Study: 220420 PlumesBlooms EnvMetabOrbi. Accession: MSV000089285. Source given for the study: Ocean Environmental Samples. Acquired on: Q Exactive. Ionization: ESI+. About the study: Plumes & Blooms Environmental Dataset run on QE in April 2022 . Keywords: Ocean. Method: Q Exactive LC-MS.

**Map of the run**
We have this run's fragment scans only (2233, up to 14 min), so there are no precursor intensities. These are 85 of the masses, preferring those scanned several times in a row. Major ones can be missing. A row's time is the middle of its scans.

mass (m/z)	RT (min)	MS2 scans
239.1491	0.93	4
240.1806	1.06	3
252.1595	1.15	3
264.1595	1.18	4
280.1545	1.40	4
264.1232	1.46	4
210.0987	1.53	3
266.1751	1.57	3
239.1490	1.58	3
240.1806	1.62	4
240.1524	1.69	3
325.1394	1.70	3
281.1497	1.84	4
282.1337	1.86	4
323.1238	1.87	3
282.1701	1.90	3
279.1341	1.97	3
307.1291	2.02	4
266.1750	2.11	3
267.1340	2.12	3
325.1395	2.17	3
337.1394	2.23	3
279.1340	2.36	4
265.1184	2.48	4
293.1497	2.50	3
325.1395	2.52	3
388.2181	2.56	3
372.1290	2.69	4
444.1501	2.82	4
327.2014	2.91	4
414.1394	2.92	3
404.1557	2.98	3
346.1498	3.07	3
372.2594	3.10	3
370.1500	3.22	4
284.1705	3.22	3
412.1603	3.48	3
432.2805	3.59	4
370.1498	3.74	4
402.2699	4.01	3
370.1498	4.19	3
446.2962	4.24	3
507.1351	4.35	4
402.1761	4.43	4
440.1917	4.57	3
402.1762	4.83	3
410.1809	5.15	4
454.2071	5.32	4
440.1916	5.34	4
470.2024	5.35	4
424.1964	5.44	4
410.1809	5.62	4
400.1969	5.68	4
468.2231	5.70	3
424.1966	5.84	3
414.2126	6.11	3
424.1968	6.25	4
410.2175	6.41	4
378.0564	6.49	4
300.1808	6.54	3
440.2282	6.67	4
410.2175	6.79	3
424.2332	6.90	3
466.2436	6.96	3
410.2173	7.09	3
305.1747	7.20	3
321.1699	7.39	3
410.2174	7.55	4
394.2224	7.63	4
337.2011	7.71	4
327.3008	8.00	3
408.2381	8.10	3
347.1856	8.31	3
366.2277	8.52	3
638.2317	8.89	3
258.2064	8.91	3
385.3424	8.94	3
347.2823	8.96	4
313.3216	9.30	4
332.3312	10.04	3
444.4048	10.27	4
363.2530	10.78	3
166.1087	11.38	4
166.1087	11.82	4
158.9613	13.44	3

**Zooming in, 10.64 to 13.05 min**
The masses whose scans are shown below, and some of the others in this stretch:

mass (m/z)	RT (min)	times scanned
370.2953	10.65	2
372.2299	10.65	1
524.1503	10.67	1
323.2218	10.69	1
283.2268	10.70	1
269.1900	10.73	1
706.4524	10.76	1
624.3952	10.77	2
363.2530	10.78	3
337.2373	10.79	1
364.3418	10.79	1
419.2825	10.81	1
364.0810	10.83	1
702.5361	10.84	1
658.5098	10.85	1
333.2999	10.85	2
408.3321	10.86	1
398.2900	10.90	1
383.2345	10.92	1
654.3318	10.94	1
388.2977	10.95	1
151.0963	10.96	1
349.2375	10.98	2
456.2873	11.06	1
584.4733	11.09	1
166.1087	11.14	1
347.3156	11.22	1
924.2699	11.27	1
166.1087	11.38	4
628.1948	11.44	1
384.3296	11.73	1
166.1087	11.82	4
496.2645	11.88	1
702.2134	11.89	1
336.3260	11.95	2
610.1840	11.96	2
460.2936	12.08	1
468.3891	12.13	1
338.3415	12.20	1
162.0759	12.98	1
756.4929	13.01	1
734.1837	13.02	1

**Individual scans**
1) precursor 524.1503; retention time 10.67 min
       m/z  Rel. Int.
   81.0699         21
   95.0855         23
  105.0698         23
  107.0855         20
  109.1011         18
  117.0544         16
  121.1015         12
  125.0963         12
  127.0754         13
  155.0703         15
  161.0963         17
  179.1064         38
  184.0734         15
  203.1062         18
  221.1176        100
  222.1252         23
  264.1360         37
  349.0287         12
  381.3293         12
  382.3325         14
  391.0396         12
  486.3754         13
Fragments with one fitting formula: 155.0703 C8H11O3+, 127.0754 C7H11O2+, 125.0963 C8H13O+, 121.1015 C9H13+, 117.0544 C5H9O3+, 109.1011 C8H13+, 107.0855 C8H11+, 105.0698 C8H9+, 95.0855 C7H11+, 81.0699 C6H9+. Candidate ion formulas, none certain: C31H23FNO6+ 0.10.

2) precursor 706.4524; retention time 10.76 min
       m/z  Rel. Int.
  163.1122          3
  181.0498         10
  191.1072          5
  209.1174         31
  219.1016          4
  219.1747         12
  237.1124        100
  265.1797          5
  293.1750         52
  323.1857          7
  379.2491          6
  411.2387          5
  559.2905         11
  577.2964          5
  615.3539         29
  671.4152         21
Best ion formula, uncertain: C39H64NO10+. Estimated probability 0.61.
Annotated peaks:
181.0498 C9H9O4+
191.1072 C12H15O2+
209.1174 C12H17O3+
219.1016 C13H15O3+
219.1747 C15H23O+
237.1124 C13H17O4+
265.1797 C16H25O3+
293.1750 C17H25O4+
323.1857 C18H27O5+
379.2491 C22H35O5+
411.2387 C22H35O7+
671.4152 C39H59O9+ (loss of H2O + NH3)

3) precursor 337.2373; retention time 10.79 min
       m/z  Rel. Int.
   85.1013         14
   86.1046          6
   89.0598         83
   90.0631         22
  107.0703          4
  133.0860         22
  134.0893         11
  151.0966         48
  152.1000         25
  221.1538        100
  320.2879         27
Ion C20H33O4+, likely [M+H]+ of C20H32O4; structure open. Estimated probability 0.89.
Annotated peaks:
85.1013 C6H13+
107.0703 C4H11O3+
151.0966 C6H15O4+ (loss of C14H18)
221.1538 C14H21O2+ (loss of C6H12O2)

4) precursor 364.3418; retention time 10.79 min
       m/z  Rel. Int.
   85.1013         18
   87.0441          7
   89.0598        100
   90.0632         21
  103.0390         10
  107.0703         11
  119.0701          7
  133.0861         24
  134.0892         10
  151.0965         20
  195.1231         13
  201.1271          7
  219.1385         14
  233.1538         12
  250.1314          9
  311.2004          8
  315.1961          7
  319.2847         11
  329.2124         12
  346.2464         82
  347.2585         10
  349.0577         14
Ion C20H46NO4+, likely [M+NH4]+ of C20H42O4; structure open. Estimated probability 0.86. Likely class: Organooxygen compounds. A better scan would help confirm this.
Annotated peaks:
85.1013 C6H13+
87.0441 C4H7O2+
103.0390 C4H7O3+
107.0703 C4H11O3+
119.0701 C5H11O3+
151.0965 C6H15O4+
319.2847 C18H39O4+ (loss of C2H7N)
Possible structures for C20H42O4 [M+NH4]+ (probability):
2-[2-(2-tetradecoxyethoxy)ethoxy]ethanol, CCCCCCCCCCCCCCOCCOCCOCCO (0.42)
something else (0.58)

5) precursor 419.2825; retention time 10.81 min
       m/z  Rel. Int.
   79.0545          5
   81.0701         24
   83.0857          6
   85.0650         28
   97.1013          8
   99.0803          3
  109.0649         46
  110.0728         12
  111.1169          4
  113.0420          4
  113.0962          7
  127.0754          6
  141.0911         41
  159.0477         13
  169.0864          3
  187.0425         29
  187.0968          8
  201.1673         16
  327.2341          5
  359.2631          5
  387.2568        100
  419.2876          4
Precursor loses CH4O to 387.2568. Fragments with one fitting formula: 141.0911 C8H13O2+, 127.0754 C7H11O2+, 113.0962 C7H13O+, 109.0649 C7H9O+, 97.1013 C7H13+, 85.0650 C5H9O+, 83.0857 C6H11+, 81.0701 C6H9+. Candidate ion formulas, none certain: C22H43O5S+ 0.44.

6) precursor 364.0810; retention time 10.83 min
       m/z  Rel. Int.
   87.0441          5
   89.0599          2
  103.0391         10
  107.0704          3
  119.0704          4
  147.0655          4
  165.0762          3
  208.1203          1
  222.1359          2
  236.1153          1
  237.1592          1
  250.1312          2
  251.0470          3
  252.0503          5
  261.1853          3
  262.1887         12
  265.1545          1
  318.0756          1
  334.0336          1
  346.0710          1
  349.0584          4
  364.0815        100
Fragments with one fitting formula: 165.0762 C6H13O5+, 147.0655 C6H11O4+, 119.0704 C5H11O3+, 107.0704 C4H11O3+, 103.0391 C4H7O3+, 89.0599 C4H9O2+, 87.0441 C4H7O2+. Often a marker: 89.0599 (polyethylene glycol unit); isomers are possible.

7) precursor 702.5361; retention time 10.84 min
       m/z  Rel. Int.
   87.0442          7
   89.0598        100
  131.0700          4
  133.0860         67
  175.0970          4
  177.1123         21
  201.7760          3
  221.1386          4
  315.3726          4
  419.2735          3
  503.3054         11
Best ion formula, uncertain: C35H76NO12+. Estimated probability 0.58.
Annotated peaks:
87.0442 C4H7O2+
89.0598 C4H9O2+
131.0700 C6H11O3+
133.0860 C6H13O3+
177.1123 C8H17O4+
221.1386 C10H21O5+
503.3054 C22H47O12+ (loss of C13H29N)
Possible structures for C35H72O12 [M+NH4]+ (probability):
CCCCCCCCCCCCCOCCOCCOCCOCCOCCOCCOCCOCCOCCOCCOCCO (0.41)
something else (0.59)

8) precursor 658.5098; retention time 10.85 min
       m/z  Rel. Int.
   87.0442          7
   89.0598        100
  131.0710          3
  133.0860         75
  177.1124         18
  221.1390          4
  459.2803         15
Ion C33H72NO11+, likely [M+NH4]+ of C33H68O11; structure open. Estimated probability 0.78. Likely class: Organooxygen compounds.
Annotated peaks:
87.0442 C4H7O2+
89.0598 C4H9O2+
133.0860 C6H13O3+
177.1124 C8H17O4+
221.1390 C10H21O5+
459.2803 C20H43O11+ (loss of C13H29N)
Possible structures for C33H68O11 [M+NH4]+ (probability):
C13-Alcohol-10-ethoxylate, CCCCCCCCCCCCCOCCOCCOCCOCCOCCOCCOCCOCCOCCOCCO (0.23)
CCCCCCCCCCCC(C)OCCOCCOCCOCCOCCOCCOCCOCCOCCOCCO (0.20)
CC(C)CCCCCCCCCCOCCOCCOCCOCCOCCOCCOCCOCCOCCOCCO (0.05)
something else (0.52)

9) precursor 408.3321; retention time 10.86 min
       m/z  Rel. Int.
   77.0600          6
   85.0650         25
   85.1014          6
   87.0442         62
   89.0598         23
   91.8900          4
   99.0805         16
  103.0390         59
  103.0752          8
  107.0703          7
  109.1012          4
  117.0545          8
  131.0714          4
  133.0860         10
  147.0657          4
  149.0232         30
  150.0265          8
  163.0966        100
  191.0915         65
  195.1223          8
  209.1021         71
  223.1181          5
Tentatively methyl 2-[2-[2-(2-dodecoxyethoxy)ethoxy]ethoxy]acetate, CCCCCCCCCCCCOCCOCCOCCOCC(=O)OC or a related isomer (C21H42O6, [M+NH4]+). A better scan would help confirm this. Estimated probability 0.60.
Annotated peaks:
77.0600 C3H9O2+
85.0650 C5H9O+
85.1014 C6H13+
87.0442 C4H7O2+
99.0805 C6H11O+
103.0390 C4H7O3+
103.0752 C5H11O2+
107.0703 C4H11O3+
109.1012 C8H13+
117.0545 C5H9O3+
147.0657 C6H11O4+
163.0966 C7H15O4+
191.0915 C8H15O5+
195.1223 C8H19O5+
209.1021 C8H17O6+ (loss of C13H29N)
223.1181 C9H19O6+ (loss of C12H27N)

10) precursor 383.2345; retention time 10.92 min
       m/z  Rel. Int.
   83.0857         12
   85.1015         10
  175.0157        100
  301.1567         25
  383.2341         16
Candidate ion formulas, none certain: C21H36O4P+ 0.71. If right, neutral C21H35O4P, [M+H]+. Under C21H36O4P+: fragments: 301.1567 C15H26O4P+, 175.0157 C6H8O4P+, 85.1015 C6H13+, 83.0857 C6H11+.

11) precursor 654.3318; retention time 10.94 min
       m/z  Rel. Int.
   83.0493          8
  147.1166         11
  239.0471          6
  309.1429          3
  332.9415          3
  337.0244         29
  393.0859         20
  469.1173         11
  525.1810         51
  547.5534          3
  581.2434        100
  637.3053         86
[M+NH4]+ of C33H50O8P2; best candidate, uncertain: CC(C)(C)c1ccc(OP2(=O)OCC3(CO2)COP(=O)(Oc2ccc(C(C)(C)C)cc2C(C)(C)C)OC3)c(C(C)(C)C)c1. Estimated probability 0.66. Likely class: Organic phosphoric acids and derivatives.
Annotated peaks:
83.0493 C5H7O+
147.1166 C11H15+
239.0471 C11H12O4P+
337.0244 C11H15O8P2+
393.0859 C15H23O8P2+
469.1173 C21H27O8P2+ (loss of C12H27N)
525.1810 C25H35O8P2+ (loss of C8H19N)
581.2434 C29H43O8P2+ (loss of C4H11N)
637.3053 C33H51O8P2+ (loss of NH3)
Possible structures for C33H50O8P2 [M+NH4]+ (probability):
CC(C)(C)c1ccc(OP2(=O)OCC3(CO2)COP(=O)(Oc2ccc(C(C)(C)C)cc2C(C)(C)C)OC3)c(C(C)(C)C)c1 (0.66)
something else (0.34)

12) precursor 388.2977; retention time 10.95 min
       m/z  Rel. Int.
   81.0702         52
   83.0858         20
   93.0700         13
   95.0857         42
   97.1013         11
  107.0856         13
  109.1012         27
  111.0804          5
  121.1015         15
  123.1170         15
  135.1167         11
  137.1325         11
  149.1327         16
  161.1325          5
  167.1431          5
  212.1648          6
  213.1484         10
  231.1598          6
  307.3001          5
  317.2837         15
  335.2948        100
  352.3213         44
Precursor loses HCl to 352.3213. Fragments with one fitting formula: 167.1431 C11H19O+, 161.1325 C12H17+, 149.1327 C11H17+, 137.1325 C10H17+, 135.1167 C10H15+, 123.1170 C9H15+, 121.1015 C9H13+, 111.0804 C7H11O+, 109.1012 C8H13+, 107.0856 C8H11+, 97.1013 C7H13+, 95.0857 C7H11+, 93.0700 C7H9+, 83.0858 C6H11+, 81.0702 C6H9+.

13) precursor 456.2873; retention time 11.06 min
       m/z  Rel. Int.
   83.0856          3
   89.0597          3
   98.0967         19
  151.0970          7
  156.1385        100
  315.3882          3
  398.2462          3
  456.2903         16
Fragments with one fitting formula: 156.1385 C9H18NO+, 151.0970 C6H15O4+, 98.0967 C6H12N+. Candidate ion formulas, none certain: C24H43NO5P+ 0.40.

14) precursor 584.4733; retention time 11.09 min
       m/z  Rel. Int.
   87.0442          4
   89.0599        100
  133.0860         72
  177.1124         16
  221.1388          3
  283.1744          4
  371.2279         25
Tentatively CCCCCCCCCCCCCCOCCOCCOCCOCCOCCOCCOCCOCCO or a related isomer (C30H62O9, [M+NH4]+). Estimated probability 0.60. Likely class: Organooxygen compounds.
Annotated peaks:
87.0442 C4H7O2+
89.0599 C4H9O2+
133.0860 C6H13O3+
177.1124 C8H17O4+
371.2279 C16H35O9+

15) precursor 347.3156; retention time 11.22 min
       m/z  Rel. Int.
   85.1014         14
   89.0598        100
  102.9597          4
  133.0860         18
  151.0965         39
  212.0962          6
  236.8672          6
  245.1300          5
Likely 2-[2-(2-tetradecoxyethoxy)ethoxy]ethanol, CCCCCCCCCCCCCCOCCOCCOCCO or a close isomer (C20H42O4, [M+H]+). Estimated probability 0.71. Likely class: Organooxygen compounds.
Annotated peaks:
85.1014 C6H13+
151.0965 C6H15O4+ (loss of C14H28)

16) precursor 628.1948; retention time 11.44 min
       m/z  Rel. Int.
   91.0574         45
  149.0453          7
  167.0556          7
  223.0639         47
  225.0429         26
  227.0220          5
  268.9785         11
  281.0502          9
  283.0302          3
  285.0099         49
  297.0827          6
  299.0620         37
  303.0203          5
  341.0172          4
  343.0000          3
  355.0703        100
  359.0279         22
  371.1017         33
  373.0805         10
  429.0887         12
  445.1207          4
Likely siloxane background ion. Estimated probability 0.95.

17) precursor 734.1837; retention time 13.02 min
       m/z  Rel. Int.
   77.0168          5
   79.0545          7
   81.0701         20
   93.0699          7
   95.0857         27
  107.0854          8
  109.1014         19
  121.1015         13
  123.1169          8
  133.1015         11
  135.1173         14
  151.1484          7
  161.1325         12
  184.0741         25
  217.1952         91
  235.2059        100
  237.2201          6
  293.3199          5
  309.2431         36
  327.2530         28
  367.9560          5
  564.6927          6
Fragments with one fitting formula: 161.1325 C12H17+, 151.1484 C11H19+, 135.1173 C10H15+, 133.1015 C10H13+, 123.1169 C9H15+, 121.1015 C9H13+, 109.1014 C8H13+, 107.0854 C8H11+, 95.0857 C7H11+, 93.0699 C7H9+, 81.0701 C6H9+, 79.0545 C6H7+.

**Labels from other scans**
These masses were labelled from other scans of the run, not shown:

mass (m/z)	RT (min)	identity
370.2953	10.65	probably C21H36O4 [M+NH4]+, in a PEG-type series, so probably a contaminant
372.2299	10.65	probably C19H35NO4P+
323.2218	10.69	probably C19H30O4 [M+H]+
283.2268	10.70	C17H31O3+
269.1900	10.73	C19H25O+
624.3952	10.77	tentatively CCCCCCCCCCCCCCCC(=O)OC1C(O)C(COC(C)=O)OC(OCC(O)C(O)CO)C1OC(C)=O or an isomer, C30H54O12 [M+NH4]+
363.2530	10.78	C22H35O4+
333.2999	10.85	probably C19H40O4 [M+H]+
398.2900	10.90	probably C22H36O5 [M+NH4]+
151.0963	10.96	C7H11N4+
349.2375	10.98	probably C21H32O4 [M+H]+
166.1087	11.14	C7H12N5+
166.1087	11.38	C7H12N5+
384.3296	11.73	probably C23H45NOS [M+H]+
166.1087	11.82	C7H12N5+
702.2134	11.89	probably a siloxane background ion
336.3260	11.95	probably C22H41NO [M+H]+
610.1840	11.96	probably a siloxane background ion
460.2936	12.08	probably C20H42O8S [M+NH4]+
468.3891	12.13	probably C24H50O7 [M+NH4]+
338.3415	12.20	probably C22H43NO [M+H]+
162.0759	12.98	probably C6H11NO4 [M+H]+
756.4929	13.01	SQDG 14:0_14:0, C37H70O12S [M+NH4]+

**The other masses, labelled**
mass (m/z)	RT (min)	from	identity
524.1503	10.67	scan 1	unassigned
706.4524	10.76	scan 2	tentatively C39H64NO10+
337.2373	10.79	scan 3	probably C20H32O4 [M+H]+
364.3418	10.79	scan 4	probably C20H42O4 [M+NH4]+
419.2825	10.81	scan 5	unassigned
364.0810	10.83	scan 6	unassigned
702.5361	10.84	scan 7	tentatively C35H76NO12+
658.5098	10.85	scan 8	probably C33H68O11 [M+NH4]+
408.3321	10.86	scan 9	tentatively methyl 2-[2-[2-(2-dodecoxyethoxy)ethoxy]ethoxy]acetate or an isomer, C21H42O6 [M+NH4]+, usually a lab contaminant
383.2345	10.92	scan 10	unassigned
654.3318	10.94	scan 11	tentatively CC(C)(C)c1ccc(OP2(=O)OCC3(CO2)COP(=O)(Oc2ccc(C(C)(C)C)cc2C(C)(C)C)OC3)c(C(C)(C)C)c1, C33H50O8P2 [M+NH4]+, usually a lab contaminant
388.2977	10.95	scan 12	unassigned
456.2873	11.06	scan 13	unassigned
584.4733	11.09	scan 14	tentatively CCCCCCCCCCCCCCOCCOCCOCCOCCOCCOCCOCCOCCO or an isomer, C30H62O9 [M+NH4]+, usually a lab contaminant
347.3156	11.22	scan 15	likely 2-[2-(2-tetradecoxyethoxy)ethoxy]ethanol or an isomer, C20H42O4 [M+H]+, usually a lab contaminant
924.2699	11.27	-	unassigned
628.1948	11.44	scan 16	probably a siloxane background ion
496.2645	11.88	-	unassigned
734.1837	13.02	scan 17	unassigned